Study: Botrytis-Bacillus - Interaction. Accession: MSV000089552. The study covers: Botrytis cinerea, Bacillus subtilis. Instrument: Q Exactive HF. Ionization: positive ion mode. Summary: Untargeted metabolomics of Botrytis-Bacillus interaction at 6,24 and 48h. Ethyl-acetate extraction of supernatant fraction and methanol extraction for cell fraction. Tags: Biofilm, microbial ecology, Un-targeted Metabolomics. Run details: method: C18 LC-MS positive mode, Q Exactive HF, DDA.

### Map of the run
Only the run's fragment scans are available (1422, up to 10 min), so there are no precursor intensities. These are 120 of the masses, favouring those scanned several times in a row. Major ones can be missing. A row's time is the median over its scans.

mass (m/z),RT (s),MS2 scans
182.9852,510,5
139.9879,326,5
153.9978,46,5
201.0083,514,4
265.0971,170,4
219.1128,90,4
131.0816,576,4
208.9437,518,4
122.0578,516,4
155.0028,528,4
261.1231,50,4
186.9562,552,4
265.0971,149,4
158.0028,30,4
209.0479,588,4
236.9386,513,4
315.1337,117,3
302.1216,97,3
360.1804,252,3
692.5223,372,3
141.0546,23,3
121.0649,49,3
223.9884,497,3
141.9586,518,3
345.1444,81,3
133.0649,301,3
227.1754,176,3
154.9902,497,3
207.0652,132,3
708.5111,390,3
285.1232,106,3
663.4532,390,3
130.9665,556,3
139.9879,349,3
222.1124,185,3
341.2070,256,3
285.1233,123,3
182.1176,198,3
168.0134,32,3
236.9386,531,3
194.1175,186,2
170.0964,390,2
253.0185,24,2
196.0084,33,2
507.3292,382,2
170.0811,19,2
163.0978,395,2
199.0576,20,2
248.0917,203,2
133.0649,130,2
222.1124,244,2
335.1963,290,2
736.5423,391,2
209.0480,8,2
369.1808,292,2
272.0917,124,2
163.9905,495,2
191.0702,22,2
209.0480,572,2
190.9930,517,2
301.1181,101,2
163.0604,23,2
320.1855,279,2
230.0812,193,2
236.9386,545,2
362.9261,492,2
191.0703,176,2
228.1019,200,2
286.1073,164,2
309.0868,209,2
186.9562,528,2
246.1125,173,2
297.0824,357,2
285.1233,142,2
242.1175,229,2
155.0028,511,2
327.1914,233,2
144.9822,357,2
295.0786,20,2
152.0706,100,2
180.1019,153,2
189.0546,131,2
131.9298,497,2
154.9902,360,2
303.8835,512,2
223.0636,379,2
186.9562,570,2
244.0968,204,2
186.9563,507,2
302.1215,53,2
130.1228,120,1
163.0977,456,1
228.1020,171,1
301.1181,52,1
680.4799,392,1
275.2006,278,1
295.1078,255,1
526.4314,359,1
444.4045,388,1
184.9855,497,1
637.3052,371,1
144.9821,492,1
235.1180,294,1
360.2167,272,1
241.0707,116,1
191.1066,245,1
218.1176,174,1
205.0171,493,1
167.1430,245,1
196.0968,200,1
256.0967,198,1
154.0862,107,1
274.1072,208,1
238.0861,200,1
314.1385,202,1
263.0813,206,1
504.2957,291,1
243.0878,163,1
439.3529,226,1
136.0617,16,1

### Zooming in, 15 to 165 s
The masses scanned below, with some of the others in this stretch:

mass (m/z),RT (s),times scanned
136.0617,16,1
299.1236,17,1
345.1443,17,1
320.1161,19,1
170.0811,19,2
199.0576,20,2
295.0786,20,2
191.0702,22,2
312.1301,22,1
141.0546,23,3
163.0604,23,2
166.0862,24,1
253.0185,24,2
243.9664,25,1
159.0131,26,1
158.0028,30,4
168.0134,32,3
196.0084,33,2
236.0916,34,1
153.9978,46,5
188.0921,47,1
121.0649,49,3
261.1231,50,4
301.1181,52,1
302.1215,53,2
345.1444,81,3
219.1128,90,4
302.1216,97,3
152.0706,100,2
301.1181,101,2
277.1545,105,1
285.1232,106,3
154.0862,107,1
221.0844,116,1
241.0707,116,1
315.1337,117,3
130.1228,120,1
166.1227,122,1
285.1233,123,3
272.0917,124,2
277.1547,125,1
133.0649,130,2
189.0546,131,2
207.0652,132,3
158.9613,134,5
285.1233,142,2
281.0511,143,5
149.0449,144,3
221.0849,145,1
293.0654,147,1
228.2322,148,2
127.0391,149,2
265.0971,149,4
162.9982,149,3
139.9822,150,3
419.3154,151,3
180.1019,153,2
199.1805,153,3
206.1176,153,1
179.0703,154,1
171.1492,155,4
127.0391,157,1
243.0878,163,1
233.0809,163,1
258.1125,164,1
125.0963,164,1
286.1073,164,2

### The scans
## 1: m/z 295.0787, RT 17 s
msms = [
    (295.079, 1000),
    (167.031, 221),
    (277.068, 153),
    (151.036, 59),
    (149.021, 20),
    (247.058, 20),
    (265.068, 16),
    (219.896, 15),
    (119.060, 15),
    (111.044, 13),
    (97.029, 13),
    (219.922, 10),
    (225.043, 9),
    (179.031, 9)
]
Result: Ion C12H16NaO7+, likely [M+Na]+ of C12H16O7; structure open. Estimated probability 0.93.
Fragment ions:
- 295.079 precursor
- 277.068 C12H14NaO6+ loss of H2O
- 265.068 C11H14NaO6+ loss of CH2O
- 247.058 C11H12NaO5+ loss of CH4O2
- 179.031 C7H8NaO4+
- 167.031 C6H8NaO4+
- 151.036 C6H8NaO3+
- 149.021 C6H6NaO3+
- 111.044 C6H7O2+
- 97.029 C5H5O2+

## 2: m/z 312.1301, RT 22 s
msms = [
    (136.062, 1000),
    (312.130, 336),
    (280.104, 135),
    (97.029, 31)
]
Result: Ion C12H18N5O5+, likely [M+H]+ of C12H17N5O5; structure open. Estimated probability 0.99.
Fragment ions:
- 312.130 precursor
- 280.104 C11H14N5O4+ loss of CH4O
- 136.062 C5H6N5+

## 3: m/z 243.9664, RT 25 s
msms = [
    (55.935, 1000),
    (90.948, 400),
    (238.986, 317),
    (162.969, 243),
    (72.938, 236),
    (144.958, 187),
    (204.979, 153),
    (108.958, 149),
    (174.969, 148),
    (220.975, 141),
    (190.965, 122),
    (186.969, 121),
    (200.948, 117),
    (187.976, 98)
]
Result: Likely inorganic or metal-containing ion. Estimated probability 0.80.

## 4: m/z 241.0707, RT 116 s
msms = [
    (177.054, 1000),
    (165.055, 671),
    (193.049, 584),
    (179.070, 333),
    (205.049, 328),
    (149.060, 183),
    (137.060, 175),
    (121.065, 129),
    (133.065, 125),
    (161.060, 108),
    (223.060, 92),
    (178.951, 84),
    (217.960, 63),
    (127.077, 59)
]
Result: Ion C11H13O6+, likely [M+H]+ of C11H12O6; structure open. Estimated probability 0.95.
Fragment ions:
- 223.060 C11H11O5+ loss of H2O
- 205.049 C11H9O4+ loss of 2 H2O
- 193.049 C10H9O4+ loss of CH4O2
- 179.070 C10H11O3+ loss of CH2O3
- 177.054 C10H9O3+ loss of CH2O2 + H2O
- 165.055 C9H9O3+ loss of C2H4O3
- 161.060 C10H9O2+ loss of CH4O4
- 149.060 C9H9O2+ loss of C2H4O4
- 137.060 C8H9O2+
- 133.065 C9H9O+
- 121.065 C8H9O+

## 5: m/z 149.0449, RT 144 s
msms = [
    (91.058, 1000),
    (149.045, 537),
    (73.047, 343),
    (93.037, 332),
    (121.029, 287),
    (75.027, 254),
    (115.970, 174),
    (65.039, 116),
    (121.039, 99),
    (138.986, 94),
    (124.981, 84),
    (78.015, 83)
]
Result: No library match. Formula: undetermined. By mass alone: 121.039 C6H5N2O+.

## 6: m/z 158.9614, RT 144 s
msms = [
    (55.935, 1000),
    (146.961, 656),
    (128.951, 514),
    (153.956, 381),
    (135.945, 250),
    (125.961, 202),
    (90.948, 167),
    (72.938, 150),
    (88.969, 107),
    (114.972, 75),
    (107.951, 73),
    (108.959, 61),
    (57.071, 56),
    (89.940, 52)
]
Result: Likely salt cluster ion. Estimated probability 0.80.

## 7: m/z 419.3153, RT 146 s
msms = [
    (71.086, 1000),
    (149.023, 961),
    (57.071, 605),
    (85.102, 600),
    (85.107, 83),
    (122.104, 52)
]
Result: Ion C26H43O4+, likely [M+H]+ of C26H42O4; structure open. Estimated probability 0.98. Class: Benzene and substituted derivatives.
Fragment ions:
- 149.023 C8H5O3+
- 85.102 C6H13+
- 71.086 C5H11+
- 57.071 C4H9+

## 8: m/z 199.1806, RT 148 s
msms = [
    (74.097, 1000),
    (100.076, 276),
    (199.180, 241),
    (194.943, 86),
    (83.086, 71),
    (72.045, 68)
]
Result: Ion C11H23N2O+, likely [M+H]+ of C11H22N2O; structure open. Estimated probability 0.95. Class: Organic carbonic acids and derivatives.
Ranked candidates for C11H22N2O [M+H]+:
- 3-cyclohexyl-1,1-diethylurea, CCN(CC)C(=O)NC1CCCCC1 (20%)
- other (80%)
Fragment ions:
- 199.180 precursor
- 100.076 C5H10NO+ loss of C6H13N
- 83.086 C6H11+
- 74.097 C4H12N+
- 72.045 C3H6NO+

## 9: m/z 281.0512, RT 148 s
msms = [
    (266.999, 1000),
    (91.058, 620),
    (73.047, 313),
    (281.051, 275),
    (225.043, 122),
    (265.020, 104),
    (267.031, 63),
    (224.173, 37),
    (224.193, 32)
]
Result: Likely siloxane background ion. Estimated probability 0.95.

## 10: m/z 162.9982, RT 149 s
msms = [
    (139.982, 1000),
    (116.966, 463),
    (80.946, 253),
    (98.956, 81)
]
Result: Likely inorganic or metal-containing ion. Estimated probability 0.80.

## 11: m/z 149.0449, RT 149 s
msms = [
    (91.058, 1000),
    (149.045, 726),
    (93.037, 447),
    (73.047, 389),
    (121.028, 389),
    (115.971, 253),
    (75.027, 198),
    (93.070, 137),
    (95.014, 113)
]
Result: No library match. Formula: undetermined. Neutral losses: 3 H2O to 95.014.

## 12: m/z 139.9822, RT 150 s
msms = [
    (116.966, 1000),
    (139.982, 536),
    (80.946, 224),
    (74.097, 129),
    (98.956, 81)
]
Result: Likely inorganic or metal-containing ion. Estimated probability 0.80.

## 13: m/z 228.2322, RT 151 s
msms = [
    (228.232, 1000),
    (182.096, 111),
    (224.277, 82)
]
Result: Ion formula probably C14H30NO+. This scan alone may not settle the call.

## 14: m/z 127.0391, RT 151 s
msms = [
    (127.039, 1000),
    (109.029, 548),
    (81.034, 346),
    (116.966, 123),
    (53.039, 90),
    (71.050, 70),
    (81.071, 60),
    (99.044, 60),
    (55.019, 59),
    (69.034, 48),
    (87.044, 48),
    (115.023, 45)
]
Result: Ion formula C6H7O3+; adduct and structure open. Estimated probability 1.00.
Fragment ions:
- 127.039 precursor
- 109.029 C6H5O2+ loss of H2O
- 99.044 C5H7O2+ loss of CO
- 81.034 C5H5O+ loss of CH2O2
- 71.050 C4H7O+ loss of C2O2
- 69.034 C4H5O+ loss of C2H2O2
- 55.019 C3H3O+ loss of C3H4O2
- 53.039 C4H5+ loss of C2H2O3

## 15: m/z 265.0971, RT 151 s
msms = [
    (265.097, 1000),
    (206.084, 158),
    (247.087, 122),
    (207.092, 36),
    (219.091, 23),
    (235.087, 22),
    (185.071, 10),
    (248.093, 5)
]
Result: [M+H]+ of C16H12N2O2, probably Perlolyrine, OCc1ccc(-c2nccc3c2[nH]c2ccccc23)o1. Estimated probability 0.73.
Ranked candidates for C16H12N2O2 [M+H]+:
- Perlolyrine, OCc1ccc(-c2nccc3c2[nH]c2ccccc23)o1 (73%)
- other (27%)
Fragment ions:
- 265.097 precursor
- 247.087 C16H11N2O+ loss of H2O
- 235.087 C15H11N2O+ loss of CH2O
- 219.091 C15H11N2+ loss of CH2O2
- 207.092 C14H11N2+ loss of C2H2O2
- 206.084 C14H10N2+•
- 185.071 C11H9N2O+ loss of C5H4O

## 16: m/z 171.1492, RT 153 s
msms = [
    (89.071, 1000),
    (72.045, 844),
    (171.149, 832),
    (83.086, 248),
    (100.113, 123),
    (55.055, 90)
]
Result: Ion C9H19N2O+, likely [M+H]+ of C9H18N2O; structure open. Estimated probability 0.90.
Ranked candidates for C9H18N2O [M+H]+:
- 3-Cyclohexyl-1,1-dimethylurea, CN(C)C(=O)NC1CCCCC1 (28%)
- other (72%)
Fragment ions:
- 171.149 precursor
- 100.113 C6H14N+ loss of C3H5NO
- 89.071 C3H9N2O+ loss of C6H10
- 83.086 C6H11+ loss of C3H8N2O
- 72.045 C3H6NO+ loss of C6H13N
- 55.055 C4H7+

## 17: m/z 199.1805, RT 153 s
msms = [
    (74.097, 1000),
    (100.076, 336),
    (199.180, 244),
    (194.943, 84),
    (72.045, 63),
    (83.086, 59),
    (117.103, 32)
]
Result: Ion C11H23N2O+, likely [M+H]+ of C11H22N2O; structure open. Estimated probability 0.95. Class: Organic carbonic acids and derivatives.
Ranked candidates for C11H22N2O [M+H]+:
- 3-cyclohexyl-1,1-diethylurea, CCN(CC)C(=O)NC1CCCCC1 (20%)
- other (80%)
Fragment ions:
- 199.180 precursor
- 100.076 C5H10NO+ loss of C6H13N
- 83.086 C6H11+
- 74.097 C4H12N+
- 72.045 C3H6NO+

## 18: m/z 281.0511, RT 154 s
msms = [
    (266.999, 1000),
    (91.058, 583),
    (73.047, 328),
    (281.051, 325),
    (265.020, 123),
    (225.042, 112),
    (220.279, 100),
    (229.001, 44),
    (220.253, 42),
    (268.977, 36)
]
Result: Likely siloxane background ion. Estimated probability 0.95.

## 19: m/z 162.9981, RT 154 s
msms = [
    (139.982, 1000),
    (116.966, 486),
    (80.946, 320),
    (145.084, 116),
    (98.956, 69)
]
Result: Likely inorganic or metal-containing ion. Estimated probability 0.80.

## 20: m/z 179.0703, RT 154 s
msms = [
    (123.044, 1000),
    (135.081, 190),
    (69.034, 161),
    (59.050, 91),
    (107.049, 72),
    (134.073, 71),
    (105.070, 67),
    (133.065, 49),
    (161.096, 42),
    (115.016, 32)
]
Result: Ion formula C10H11O3+; adduct and structure open. Estimated probability 1.00.
Fragment ions:
- 135.081 C9H11O+ loss of CO2
- 133.065 C9H9O+ loss of CH2O2
- 123.044 C7H7O2+ loss of C3H4O
- 107.049 C7H7O+ loss of C3H4O2
- 105.070 C8H9+ loss of C2H2O3
- 69.034 C4H5O+
- 59.050 C3H7O+

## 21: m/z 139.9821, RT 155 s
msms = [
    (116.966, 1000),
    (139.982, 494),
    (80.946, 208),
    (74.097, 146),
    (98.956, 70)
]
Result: Likely inorganic or metal-containing ion. Estimated probability 0.80.

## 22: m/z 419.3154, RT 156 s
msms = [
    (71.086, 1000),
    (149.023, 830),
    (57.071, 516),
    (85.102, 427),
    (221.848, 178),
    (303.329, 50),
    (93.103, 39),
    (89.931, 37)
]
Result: Ion C26H43O4+, likely [M+H]+ of C26H42O4; structure open. Estimated probability 0.97. Class: Benzene and substituted derivatives.
Fragment ions:
- 149.023 C8H5O3+
- 85.102 C6H13+
- 71.086 C5H11+
- 57.071 C4H9+

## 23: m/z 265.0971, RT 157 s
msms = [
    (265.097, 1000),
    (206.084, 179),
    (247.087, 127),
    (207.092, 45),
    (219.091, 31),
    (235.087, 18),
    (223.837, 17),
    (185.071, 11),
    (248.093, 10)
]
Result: [M+H]+ of C16H12N2O2, probably Perlolyrine, OCc1ccc(-c2nccc3c2[nH]c2ccccc23)o1. Estimated probability 0.73.
Ranked candidates for C16H12N2O2 [M+H]+:
- Perlolyrine, OCc1ccc(-c2nccc3c2[nH]c2ccccc23)o1 (73%)
- other (27%)
Fragment ions:
- 265.097 precursor
- 247.087 C16H11N2O+ loss of H2O
- 235.087 C15H11N2O+ loss of CH2O
- 207.092 C14H11N2+ loss of C2H2O2
- 206.084 C14H10N2+•
- 185.071 C11H9N2O+ loss of C5H4O

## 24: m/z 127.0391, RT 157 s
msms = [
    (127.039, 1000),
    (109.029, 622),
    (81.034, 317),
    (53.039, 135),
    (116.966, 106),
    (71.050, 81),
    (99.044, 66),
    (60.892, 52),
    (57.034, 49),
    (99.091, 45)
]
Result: Ion formula C6H7O3+; adduct and structure open. Estimated probability 1.00.
Fragment ions:
- 127.039 precursor
- 109.029 C6H5O2+ loss of H2O
- 99.044 C5H7O2+ loss of CO
- 81.034 C5H5O+ loss of CH2O2
- 71.050 C4H7O+ loss of C2O2
- 57.034 C3H5O+ loss of C3H2O2
- 53.039 C4H5+ loss of C2H2O3

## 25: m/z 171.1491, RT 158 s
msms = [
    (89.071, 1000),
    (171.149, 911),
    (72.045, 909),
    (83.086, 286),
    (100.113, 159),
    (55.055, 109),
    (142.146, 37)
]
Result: Ion C9H19N2O+, likely [M+H]+ of C9H18N2O; structure open. Estimated probability 0.90.
Ranked candidates for C9H18N2O [M+H]+:
- 3-Cyclohexyl-1,1-dimethylurea, CN(C)C(=O)NC1CCCCC1 (28%)
- other (72%)
Fragment ions:
- 171.149 precursor
- 100.113 C6H14N+ loss of C3H5NO
- 89.071 C3H9N2O+ loss of C6H10
- 83.086 C6H11+ loss of C3H8N2O
- 72.045 C3H6NO+ loss of C6H13N
- 55.055 C4H7+

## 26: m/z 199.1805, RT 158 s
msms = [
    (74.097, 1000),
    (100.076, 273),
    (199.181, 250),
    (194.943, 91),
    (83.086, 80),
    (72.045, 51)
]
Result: Ion C11H23N2O+, likely [M+H]+ of C11H22N2O; structure open. Estimated probability 0.95. Class: Organic carbonic acids and derivatives.
Ranked candidates for C11H22N2O [M+H]+:
- 3-cyclohexyl-1,1-diethylurea, CCN(CC)C(=O)NC1CCCCC1 (20%)
- other (80%)
Fragment ions:
- 199.181 precursor
- 100.076 C5H10NO+ loss of C6H13N
- 83.086 C6H11+
- 74.097 C4H12N+
- 72.045 C3H6NO+

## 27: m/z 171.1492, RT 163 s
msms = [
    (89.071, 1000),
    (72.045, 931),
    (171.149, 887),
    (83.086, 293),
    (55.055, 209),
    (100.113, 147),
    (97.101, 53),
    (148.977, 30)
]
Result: Ion C9H19N2O+, likely [M+H]+ of C9H18N2O; structure open. Estimated probability 0.89.
Ranked candidates for C9H18N2O [M+H]+:
- 3-Cyclohexyl-1,1-dimethylurea, CN(C)C(=O)NC1CCCCC1 (28%)
- other (72%)
Fragment ions:
- 171.149 precursor
- 100.113 C6H14N+ loss of C3H5NO
- 97.101 C7H13+ loss of C2H6N2O
- 89.071 C3H9N2O+ loss of C6H10
- 83.086 C6H11+ loss of C3H8N2O
- 72.045 C3H6NO+ loss of C6H13N
- 55.055 C4H7+

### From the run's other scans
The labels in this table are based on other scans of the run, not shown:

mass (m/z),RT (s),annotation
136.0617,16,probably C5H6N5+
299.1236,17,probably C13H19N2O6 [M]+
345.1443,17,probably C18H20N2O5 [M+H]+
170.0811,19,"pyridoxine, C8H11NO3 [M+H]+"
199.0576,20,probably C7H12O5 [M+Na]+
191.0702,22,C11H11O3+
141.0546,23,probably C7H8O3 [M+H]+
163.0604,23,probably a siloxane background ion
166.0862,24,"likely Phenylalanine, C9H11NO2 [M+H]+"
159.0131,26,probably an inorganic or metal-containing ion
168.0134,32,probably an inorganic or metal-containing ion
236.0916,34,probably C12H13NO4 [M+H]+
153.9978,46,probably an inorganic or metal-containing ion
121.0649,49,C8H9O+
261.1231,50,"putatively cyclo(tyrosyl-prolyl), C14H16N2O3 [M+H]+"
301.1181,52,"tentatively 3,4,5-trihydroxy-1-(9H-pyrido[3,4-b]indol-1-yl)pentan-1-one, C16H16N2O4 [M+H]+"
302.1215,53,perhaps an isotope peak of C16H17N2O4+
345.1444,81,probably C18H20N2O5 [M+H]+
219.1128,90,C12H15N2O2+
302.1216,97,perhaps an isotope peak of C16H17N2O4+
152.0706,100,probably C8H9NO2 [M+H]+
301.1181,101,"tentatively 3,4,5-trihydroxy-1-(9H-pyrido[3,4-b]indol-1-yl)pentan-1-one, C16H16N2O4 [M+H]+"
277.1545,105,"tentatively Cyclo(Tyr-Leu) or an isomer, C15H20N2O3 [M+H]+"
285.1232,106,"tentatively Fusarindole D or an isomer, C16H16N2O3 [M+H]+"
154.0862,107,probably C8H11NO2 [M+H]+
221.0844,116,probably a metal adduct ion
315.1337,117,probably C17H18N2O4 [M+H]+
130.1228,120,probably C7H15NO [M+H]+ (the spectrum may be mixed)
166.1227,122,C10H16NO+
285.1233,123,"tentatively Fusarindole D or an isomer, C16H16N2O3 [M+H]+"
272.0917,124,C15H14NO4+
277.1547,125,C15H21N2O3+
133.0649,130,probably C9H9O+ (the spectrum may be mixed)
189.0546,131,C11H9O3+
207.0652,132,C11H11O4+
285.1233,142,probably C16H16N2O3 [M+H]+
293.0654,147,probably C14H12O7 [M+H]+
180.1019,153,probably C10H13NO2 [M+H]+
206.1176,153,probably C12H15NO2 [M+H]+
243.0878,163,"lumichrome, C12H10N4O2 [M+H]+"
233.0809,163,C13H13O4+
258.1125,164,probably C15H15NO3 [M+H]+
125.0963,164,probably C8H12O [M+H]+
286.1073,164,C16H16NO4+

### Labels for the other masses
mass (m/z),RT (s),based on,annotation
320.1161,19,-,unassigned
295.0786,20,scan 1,probably C12H16O7 [M+Na]+
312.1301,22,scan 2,probably C12H17N5O5 [M+H]+
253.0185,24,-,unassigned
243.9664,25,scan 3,probably an inorganic or metal-containing ion
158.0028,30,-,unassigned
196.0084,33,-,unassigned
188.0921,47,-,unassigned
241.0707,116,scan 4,probably C11H12O6 [M+H]+
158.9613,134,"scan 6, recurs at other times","probably a salt cluster ion (perhaps background, or a peak's tail)"
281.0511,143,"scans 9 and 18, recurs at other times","probably a siloxane background ion (perhaps background, or a peak's tail)"
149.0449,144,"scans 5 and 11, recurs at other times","unassigned (perhaps background, or a peak's tail)"
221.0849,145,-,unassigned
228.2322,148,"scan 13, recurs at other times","tentatively C14H30NO+ (perhaps background, or a peak's tail)"
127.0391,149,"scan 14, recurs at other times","C6H7O3+ (perhaps background, or a peak's tail)"
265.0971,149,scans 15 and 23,"likely Perlolyrine, C16H12N2O2 [M+H]+"
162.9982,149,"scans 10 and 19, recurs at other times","probably an inorganic or metal-containing ion (perhaps background, or a peak's tail)"
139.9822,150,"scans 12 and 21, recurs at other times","probably an inorganic or metal-containing ion (perhaps background, or a peak's tail)"
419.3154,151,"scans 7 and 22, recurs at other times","probably C26H42O4 [M+H]+ (perhaps background, or a peak's tail)"
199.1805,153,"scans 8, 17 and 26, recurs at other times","probably C11H22N2O [M+H]+ (perhaps background, or a peak's tail)"
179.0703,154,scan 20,C10H11O3+
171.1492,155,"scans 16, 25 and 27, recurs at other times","probably C9H18N2O [M+H]+ (perhaps background, or a peak's tail)"
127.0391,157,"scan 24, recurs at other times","C6H7O3+ (perhaps background, or a peak's tail)"